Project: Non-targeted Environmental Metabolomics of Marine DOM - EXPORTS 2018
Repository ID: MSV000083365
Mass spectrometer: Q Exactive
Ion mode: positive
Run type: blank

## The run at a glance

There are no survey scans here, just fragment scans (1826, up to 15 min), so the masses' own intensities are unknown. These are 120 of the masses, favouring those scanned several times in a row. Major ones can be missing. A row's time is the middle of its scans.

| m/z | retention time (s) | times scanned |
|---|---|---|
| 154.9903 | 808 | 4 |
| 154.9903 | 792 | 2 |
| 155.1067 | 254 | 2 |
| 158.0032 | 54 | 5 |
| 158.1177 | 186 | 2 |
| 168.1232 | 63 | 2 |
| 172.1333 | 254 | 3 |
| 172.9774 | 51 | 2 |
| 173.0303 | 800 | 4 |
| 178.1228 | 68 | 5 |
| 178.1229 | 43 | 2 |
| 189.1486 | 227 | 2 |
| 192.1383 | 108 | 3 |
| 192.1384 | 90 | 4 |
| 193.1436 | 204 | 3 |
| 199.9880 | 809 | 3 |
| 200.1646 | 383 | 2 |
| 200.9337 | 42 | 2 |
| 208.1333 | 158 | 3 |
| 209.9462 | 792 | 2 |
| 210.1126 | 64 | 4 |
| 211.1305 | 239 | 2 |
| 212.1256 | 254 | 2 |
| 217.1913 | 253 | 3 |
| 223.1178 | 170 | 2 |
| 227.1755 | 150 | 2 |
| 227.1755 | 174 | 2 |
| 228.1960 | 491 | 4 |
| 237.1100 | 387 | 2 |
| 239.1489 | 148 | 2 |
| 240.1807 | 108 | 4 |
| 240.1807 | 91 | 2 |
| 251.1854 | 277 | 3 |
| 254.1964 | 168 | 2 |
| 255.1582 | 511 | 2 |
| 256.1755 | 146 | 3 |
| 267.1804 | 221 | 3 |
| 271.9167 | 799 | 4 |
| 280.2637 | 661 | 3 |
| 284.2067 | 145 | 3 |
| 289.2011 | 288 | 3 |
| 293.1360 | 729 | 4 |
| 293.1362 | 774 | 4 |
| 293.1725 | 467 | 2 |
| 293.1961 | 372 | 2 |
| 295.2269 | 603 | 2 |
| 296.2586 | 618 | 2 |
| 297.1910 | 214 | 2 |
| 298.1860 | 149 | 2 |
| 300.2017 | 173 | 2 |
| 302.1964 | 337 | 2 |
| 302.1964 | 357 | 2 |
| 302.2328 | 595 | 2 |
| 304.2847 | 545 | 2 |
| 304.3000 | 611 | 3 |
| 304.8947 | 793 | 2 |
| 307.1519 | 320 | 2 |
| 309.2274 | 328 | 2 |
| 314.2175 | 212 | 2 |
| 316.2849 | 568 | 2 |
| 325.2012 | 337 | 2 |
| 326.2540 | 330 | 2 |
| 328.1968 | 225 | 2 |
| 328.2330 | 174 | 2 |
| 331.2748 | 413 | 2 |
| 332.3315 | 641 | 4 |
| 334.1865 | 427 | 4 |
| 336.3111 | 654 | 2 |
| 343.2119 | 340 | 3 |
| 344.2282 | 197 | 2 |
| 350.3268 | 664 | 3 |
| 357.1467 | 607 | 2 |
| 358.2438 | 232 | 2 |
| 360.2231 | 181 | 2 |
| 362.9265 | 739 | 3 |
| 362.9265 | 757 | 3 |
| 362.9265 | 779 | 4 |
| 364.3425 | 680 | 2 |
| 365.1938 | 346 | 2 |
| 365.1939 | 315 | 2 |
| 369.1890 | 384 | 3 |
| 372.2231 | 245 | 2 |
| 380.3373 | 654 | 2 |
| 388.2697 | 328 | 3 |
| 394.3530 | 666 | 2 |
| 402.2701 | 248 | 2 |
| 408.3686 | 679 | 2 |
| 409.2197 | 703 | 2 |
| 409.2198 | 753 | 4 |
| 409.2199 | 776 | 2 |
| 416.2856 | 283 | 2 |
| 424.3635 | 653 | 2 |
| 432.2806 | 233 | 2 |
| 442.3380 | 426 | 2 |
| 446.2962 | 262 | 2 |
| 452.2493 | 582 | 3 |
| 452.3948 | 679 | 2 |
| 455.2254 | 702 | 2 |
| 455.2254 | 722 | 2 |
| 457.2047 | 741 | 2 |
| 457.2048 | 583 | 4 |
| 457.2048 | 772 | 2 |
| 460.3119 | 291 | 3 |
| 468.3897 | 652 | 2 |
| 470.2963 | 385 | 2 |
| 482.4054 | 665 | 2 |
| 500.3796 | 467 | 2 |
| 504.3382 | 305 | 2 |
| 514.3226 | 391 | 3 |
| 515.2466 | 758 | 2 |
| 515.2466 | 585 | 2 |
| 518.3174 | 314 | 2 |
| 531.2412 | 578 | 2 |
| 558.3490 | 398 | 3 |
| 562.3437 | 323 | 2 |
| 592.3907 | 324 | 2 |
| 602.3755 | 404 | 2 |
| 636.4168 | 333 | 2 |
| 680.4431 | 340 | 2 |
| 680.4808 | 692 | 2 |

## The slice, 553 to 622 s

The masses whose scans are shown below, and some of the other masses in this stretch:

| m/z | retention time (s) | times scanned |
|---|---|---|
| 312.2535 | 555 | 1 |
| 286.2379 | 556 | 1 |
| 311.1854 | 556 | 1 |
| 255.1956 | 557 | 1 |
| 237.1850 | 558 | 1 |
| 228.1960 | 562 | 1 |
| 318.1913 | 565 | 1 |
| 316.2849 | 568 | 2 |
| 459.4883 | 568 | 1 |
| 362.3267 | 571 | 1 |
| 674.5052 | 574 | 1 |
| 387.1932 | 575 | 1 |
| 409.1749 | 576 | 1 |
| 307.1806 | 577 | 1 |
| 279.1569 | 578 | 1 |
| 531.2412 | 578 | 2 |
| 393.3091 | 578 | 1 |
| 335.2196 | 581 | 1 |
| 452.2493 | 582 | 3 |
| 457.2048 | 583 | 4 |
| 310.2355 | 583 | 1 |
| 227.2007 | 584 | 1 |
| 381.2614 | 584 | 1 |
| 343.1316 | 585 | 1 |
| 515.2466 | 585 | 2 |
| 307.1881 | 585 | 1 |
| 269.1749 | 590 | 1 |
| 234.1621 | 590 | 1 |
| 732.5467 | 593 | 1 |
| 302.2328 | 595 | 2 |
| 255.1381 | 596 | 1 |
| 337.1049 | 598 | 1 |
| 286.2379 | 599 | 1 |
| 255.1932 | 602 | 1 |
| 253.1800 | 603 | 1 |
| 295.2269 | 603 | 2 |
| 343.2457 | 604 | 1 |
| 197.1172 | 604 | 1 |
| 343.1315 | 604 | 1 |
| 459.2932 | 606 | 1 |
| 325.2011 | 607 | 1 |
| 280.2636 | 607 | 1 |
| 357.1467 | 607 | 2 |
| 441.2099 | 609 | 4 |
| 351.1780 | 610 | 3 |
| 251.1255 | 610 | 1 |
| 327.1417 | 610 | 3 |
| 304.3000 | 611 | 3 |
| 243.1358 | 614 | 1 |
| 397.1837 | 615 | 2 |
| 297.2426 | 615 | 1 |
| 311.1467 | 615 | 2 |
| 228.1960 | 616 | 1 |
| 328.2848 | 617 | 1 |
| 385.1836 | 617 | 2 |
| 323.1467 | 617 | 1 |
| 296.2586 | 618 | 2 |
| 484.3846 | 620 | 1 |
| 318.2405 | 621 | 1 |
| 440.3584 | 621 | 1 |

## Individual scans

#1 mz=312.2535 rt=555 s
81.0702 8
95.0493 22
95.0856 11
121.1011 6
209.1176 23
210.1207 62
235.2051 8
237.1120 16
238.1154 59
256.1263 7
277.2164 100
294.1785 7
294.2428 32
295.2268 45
Assigned product ions: 295.2268 C18H31O3+, 294.2428 C18H32NO2+, 277.2164 C18H29O2+, 95.0493 C6H7O+. The ion is C18H34NO3+.

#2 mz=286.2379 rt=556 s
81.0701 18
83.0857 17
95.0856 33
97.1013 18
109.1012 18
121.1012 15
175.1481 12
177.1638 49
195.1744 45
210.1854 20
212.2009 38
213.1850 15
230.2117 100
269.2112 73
Peaks explained: 269.2112 C16H29O3+, 230.2117 C13H28NO2+, 177.1638 C13H21+. The ion is C16H32NO3+.

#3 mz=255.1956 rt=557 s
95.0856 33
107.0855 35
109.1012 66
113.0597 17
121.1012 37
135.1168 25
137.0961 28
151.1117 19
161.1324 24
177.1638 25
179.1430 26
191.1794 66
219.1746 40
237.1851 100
Fragment formulas: 237.1851 C15H25O2+, 219.1746 C15H23O+, 191.1794 C14H23+, 109.1012 C8H13+. The ion is C15H27O3+.

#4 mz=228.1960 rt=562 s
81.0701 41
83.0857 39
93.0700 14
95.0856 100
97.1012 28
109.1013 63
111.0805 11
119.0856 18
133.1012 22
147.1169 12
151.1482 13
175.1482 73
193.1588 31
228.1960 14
Fragments: 175.1482 C13H19+, 109.1013 C8H13+, 95.0856 C7H11+, 81.0701 C6H9+. The ion is C13H26NO2+. Likely class: Fatty Acyls.

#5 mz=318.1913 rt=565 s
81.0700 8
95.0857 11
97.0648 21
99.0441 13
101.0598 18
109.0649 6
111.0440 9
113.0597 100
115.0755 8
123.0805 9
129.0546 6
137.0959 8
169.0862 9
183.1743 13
The ion is C15H28NO6+.

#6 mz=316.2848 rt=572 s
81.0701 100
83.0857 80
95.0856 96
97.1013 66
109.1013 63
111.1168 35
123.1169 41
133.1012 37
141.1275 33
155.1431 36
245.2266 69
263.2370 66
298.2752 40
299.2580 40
The ion is C18H38NO3+.

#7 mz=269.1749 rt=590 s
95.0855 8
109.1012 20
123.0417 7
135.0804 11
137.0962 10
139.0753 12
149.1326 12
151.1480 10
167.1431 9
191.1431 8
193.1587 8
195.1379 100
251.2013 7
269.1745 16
The ion is C15H25O4+.

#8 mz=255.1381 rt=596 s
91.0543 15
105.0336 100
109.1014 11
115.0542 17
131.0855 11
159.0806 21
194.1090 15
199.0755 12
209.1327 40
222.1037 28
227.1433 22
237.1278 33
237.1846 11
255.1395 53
The ion is C17H19O2+.

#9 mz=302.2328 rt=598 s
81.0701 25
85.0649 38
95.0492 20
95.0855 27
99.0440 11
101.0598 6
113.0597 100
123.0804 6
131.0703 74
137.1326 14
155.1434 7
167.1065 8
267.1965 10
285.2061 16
The ion is C16H32NO4+.

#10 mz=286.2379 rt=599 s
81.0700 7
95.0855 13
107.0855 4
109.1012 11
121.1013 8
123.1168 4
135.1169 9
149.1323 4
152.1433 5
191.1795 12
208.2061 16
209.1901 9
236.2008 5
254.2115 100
The ion is C16H32NO3+.

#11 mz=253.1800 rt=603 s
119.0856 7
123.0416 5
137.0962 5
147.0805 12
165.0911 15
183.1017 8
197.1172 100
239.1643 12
Fragments: 239.1643 C14H23O3+, 197.1172 C11H17O3+, 183.1017 C10H15O3+, 165.0911 C10H13O2+, 137.0962 C9H13O+, 119.0856 C9H11+. Likely formula C15H24O3 ([M+H]+, ion C15H25O3+).

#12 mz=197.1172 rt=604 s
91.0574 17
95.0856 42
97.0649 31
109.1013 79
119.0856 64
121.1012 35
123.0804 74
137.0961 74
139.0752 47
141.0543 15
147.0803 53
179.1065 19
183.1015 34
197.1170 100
The ion is C11H17O3+.

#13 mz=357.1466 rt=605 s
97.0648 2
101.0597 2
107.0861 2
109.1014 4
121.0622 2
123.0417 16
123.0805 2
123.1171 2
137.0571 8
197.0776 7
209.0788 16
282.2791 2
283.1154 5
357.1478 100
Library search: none. No formula scored well. Low-mass fragments fit 123.1171 C9H15+, 109.1014 C8H13+, 101.0597 C5H9O2+, 97.0648 C6H9O+.

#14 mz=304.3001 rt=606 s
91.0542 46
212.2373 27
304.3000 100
Benzododecinium, CCCCCCCCCCCC[N+](C)(C)Cc1ccccc1 or a close isomer (C21H38N, [M]+).

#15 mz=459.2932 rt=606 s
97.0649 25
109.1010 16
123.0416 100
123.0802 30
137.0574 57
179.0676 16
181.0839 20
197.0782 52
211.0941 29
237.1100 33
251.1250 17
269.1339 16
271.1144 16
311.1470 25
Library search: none. Ranked ion formulas (unconfirmed): C22H44NaO8+, score 0.21. Low-mass fragments fit 109.1010 C8H13+, 97.0649 C6H9O+.

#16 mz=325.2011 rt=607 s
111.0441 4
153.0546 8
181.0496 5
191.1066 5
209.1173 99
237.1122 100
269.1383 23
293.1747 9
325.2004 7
Tentative composition C18H29O5+.

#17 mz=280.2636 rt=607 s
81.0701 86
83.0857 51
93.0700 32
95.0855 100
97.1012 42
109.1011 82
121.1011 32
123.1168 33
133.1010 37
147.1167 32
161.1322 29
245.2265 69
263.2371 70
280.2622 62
Fragment formulas: 263.2371 C18H31O+, 109.1011 C8H13+, 95.0855 C7H11+, 81.0701 C6H9+. The ion is C18H34NO+. Likely class: Fatty Acyls.

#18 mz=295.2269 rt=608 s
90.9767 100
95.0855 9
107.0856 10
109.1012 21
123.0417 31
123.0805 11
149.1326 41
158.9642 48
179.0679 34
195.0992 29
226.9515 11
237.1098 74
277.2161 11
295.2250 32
Fragment formulas: 149.1326 C11H17+, 109.1012 C8H13+. Tentative composition C18H31O3+. Some main peaks are unassigned, so the spectrum may be mixed.

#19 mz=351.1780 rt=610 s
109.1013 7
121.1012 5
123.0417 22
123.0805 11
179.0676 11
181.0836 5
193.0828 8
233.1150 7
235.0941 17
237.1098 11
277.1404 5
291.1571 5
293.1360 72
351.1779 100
Fragments: 293.1360 C14H22NaO5+, 123.0417 C5H8NaO2+. Likely formula C17H28O6 ([M+Na]+, ion C17H28NaO6+).

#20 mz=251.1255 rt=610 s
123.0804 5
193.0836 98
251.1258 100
Likely formula C12H20O4 ([M+Na]+, ion C12H20NaO4+).

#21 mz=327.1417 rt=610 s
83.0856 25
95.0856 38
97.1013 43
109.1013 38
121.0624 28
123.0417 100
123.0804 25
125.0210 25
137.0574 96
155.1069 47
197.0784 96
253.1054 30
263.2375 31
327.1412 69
Assigned product ions: 197.0784 C8H14NaO4+, 155.1069 C9H15O2+, 137.0574 C6H10NaO2+, 123.0417 C5H8NaO2+, 109.1013 C8H13+, 97.1013 C7H13+. Likely formula C14H24O7 ([M+Na]+, ion C14H24NaO7+).

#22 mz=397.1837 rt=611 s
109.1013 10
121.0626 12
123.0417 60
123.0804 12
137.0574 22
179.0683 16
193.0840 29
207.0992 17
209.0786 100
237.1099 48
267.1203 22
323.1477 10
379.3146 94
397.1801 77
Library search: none. No formula scored well. Low-mass fragments fit 109.1013 C8H13+.

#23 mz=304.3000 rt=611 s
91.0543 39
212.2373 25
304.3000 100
Peaks explained: 212.2373 C14H30N+, 91.0543 C7H7+. Benzododecinium, CCCCCCCCCCCC[N+](C)(C)Cc1ccccc1 or a close isomer (C21H38N, [M]+). Likely class: Benzene and substituted derivatives.

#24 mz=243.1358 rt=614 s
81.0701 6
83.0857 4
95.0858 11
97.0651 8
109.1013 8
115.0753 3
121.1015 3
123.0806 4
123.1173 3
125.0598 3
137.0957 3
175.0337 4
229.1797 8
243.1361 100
Fragments: 109.1013 C8H13+, 97.0651 C6H9O+, 95.0858 C7H11+, 81.0701 C6H9+. Tentative composition C14H20NaO2+.
Chance of each structure for C14H20O2 [M+Na]+:
- butibufen, CCC(C(=O)O)c1ccc(CC(C)C)cc1 (6%)
- 4-heptylbenzoic acid, CCCCCCCc1ccc(C(=O)O)cc1 (3%)
- Hexyl phenylacetate, CCCCCCOC(=O)Cc1ccccc1 (3%)
- none of these (88%)

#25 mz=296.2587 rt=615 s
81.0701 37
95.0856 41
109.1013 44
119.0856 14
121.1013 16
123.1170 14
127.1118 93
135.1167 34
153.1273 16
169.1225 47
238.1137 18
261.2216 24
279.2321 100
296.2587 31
Fragments: 279.2321 C18H31O2+, 169.1225 C10H17O2+, 127.1118 C8H15O+, 109.1013 C8H13+, 95.0856 C7H11+, 81.0701 C6H9+. The ion is C18H34NO2+.

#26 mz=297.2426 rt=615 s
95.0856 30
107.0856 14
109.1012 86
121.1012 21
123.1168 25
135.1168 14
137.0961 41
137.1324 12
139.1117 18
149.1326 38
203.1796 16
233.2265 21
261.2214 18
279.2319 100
Likely formula C18H32O3 ([M+H]+, ion C18H33O3+).

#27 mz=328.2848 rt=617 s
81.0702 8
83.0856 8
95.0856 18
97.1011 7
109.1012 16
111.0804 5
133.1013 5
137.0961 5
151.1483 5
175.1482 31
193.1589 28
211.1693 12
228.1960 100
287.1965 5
The ion is C19H38NO3+. This scan alone may not settle the call.

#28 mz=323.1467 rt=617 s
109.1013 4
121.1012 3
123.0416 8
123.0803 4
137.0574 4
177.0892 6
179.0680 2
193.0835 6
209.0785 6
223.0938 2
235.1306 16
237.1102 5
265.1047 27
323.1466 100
Assigned product ions: 265.1047 C12H18NaO5+, 235.1306 C12H20NaO3+, 123.0416 C5H8NaO2+. Likely formula C15H24O6 ([M+Na]+, ion C15H24NaO6+).

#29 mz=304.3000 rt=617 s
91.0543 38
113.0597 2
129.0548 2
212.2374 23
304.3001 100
The ion is C21H38N+. Likely class: Benzene and substituted derivatives. This scan alone may not settle the call.

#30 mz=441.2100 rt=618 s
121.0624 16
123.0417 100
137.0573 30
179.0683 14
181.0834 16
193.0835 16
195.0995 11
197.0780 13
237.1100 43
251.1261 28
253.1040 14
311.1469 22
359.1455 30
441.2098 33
Likely formula C20H34O9 ([M+Na]+, ion C20H34NaO9+).

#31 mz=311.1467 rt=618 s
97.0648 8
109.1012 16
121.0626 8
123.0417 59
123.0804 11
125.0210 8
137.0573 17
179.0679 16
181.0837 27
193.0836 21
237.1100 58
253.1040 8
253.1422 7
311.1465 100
Assigned ions: 237.1100 C11H18NaO4+, 193.0836 C9H14NaO3+, 181.0837 C8H14NaO3+, 123.0417 C5H8NaO2+. Likely formula C14H24O6 ([M+Na]+, ion C14H24NaO6+).

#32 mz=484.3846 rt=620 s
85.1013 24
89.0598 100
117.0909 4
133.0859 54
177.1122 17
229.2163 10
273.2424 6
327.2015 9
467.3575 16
Assigned product ions: 177.1122 C8H17O4+, 133.0859 C6H13O3+, 89.0598 C4H9O2+, 85.1013 C6H13+. [M+NH4]+ of C24H50O8; a weak lead is CCCCCCCCCCOCCOCCOCCOCCOCCOCCOCCO or something close to it. Likely class: Organooxygen compounds.

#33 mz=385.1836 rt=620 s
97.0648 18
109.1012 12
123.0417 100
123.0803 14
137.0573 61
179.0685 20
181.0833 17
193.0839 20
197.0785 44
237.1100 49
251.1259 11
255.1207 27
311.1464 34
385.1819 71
Fragments: 237.1100 C11H18NaO4+, 197.0785 C8H14NaO4+, 137.0573 C6H10NaO2+, 123.0417 C5H8NaO2+. Tentative composition C17H30NaO8+.

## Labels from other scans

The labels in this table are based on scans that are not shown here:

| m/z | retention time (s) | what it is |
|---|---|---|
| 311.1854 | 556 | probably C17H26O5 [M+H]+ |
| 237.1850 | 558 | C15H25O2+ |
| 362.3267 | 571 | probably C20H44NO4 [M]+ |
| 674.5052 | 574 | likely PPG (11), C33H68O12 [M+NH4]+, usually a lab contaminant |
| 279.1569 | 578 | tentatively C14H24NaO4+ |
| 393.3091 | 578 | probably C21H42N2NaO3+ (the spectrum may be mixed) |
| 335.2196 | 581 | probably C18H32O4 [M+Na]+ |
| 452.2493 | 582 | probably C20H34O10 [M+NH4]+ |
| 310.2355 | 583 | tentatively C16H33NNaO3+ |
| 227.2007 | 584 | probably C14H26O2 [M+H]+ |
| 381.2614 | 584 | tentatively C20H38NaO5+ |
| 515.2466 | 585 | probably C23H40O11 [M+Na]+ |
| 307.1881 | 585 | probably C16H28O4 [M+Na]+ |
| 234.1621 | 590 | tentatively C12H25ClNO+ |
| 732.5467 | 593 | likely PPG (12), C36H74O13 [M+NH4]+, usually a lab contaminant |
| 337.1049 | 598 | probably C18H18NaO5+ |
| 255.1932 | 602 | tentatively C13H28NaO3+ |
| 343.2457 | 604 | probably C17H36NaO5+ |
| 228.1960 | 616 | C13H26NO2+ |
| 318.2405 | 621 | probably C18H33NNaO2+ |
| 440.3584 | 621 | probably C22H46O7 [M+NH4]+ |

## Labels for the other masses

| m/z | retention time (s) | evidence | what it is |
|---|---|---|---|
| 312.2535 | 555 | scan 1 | C18H34NO3+ |
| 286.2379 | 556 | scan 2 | C16H32NO3+ |
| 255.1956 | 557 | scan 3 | C15H27O3+ |
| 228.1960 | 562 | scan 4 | C13H26NO2+ |
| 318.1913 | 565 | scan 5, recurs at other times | C15H28NO6+ (perhaps background, or a peak's tail) |
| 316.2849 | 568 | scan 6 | C18H38NO3+ |
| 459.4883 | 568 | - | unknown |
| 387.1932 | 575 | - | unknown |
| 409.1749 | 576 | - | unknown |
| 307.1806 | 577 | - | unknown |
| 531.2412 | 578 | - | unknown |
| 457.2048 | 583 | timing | probably [M+Na]+ of the molecule that gives 452.2493 (C20H34O10) |
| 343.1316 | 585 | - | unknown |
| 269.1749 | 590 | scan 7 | C15H25O4+ |
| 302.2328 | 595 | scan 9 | C16H32NO4+ |
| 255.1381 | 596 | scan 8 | C17H19O2+ |
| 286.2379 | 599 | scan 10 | C16H32NO3+ |
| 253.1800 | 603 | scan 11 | probably C15H24O3 [M+H]+ |
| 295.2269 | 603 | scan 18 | tentatively C18H31O3+ (the spectrum may be mixed) |
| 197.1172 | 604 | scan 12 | C11H17O3+ |
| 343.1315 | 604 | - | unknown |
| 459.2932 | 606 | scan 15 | unknown |
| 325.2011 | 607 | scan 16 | tentatively C18H29O5+ |
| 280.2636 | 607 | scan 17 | C18H34NO+ |
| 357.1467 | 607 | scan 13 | unknown |
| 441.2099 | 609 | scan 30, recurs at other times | probably C20H34O9 [M+Na]+ (perhaps background, or a peak's tail) |
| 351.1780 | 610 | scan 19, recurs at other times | probably C17H28O6 [M+Na]+ (perhaps background, or a peak's tail) |
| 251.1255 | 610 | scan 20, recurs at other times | probably C12H20O4 [M+Na]+ (perhaps background, or a peak's tail) |
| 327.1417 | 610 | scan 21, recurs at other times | probably C14H24O7 [M+Na]+ (perhaps background, or a peak's tail) |
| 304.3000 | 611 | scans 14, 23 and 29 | Benzododecinium or an isomer, C21H38N [M]+, usually a lab contaminant |
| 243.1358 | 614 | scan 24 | tentatively C14H20NaO2+ |
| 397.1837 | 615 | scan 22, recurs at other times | unknown (perhaps background, or a peak's tail) |
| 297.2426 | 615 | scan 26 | probably C18H32O3 [M+H]+ |
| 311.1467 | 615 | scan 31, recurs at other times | probably C14H24O6 [M+Na]+ (perhaps background, or a peak's tail) |
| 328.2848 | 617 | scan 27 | probably C19H38NO3+ |
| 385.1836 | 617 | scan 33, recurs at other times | tentatively C17H30NaO8+ (perhaps background, or a peak's tail) |
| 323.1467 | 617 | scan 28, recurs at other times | probably C15H24O6 [M+Na]+ (perhaps background, or a peak's tail) |
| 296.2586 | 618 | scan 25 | C18H34NO2+ |
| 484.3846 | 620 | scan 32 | tentatively CCCCCCCCCCOCCOCCOCCOCCOCCOCCOCCO or an isomer, C24H50O8 [M+NH4]+, usually a lab contaminant |

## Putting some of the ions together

- At 582 s, 2 masses probably come from one molecule, C20H34O10: 452.2493 [M+NH4]+ and 457.2048 [M+Na]+.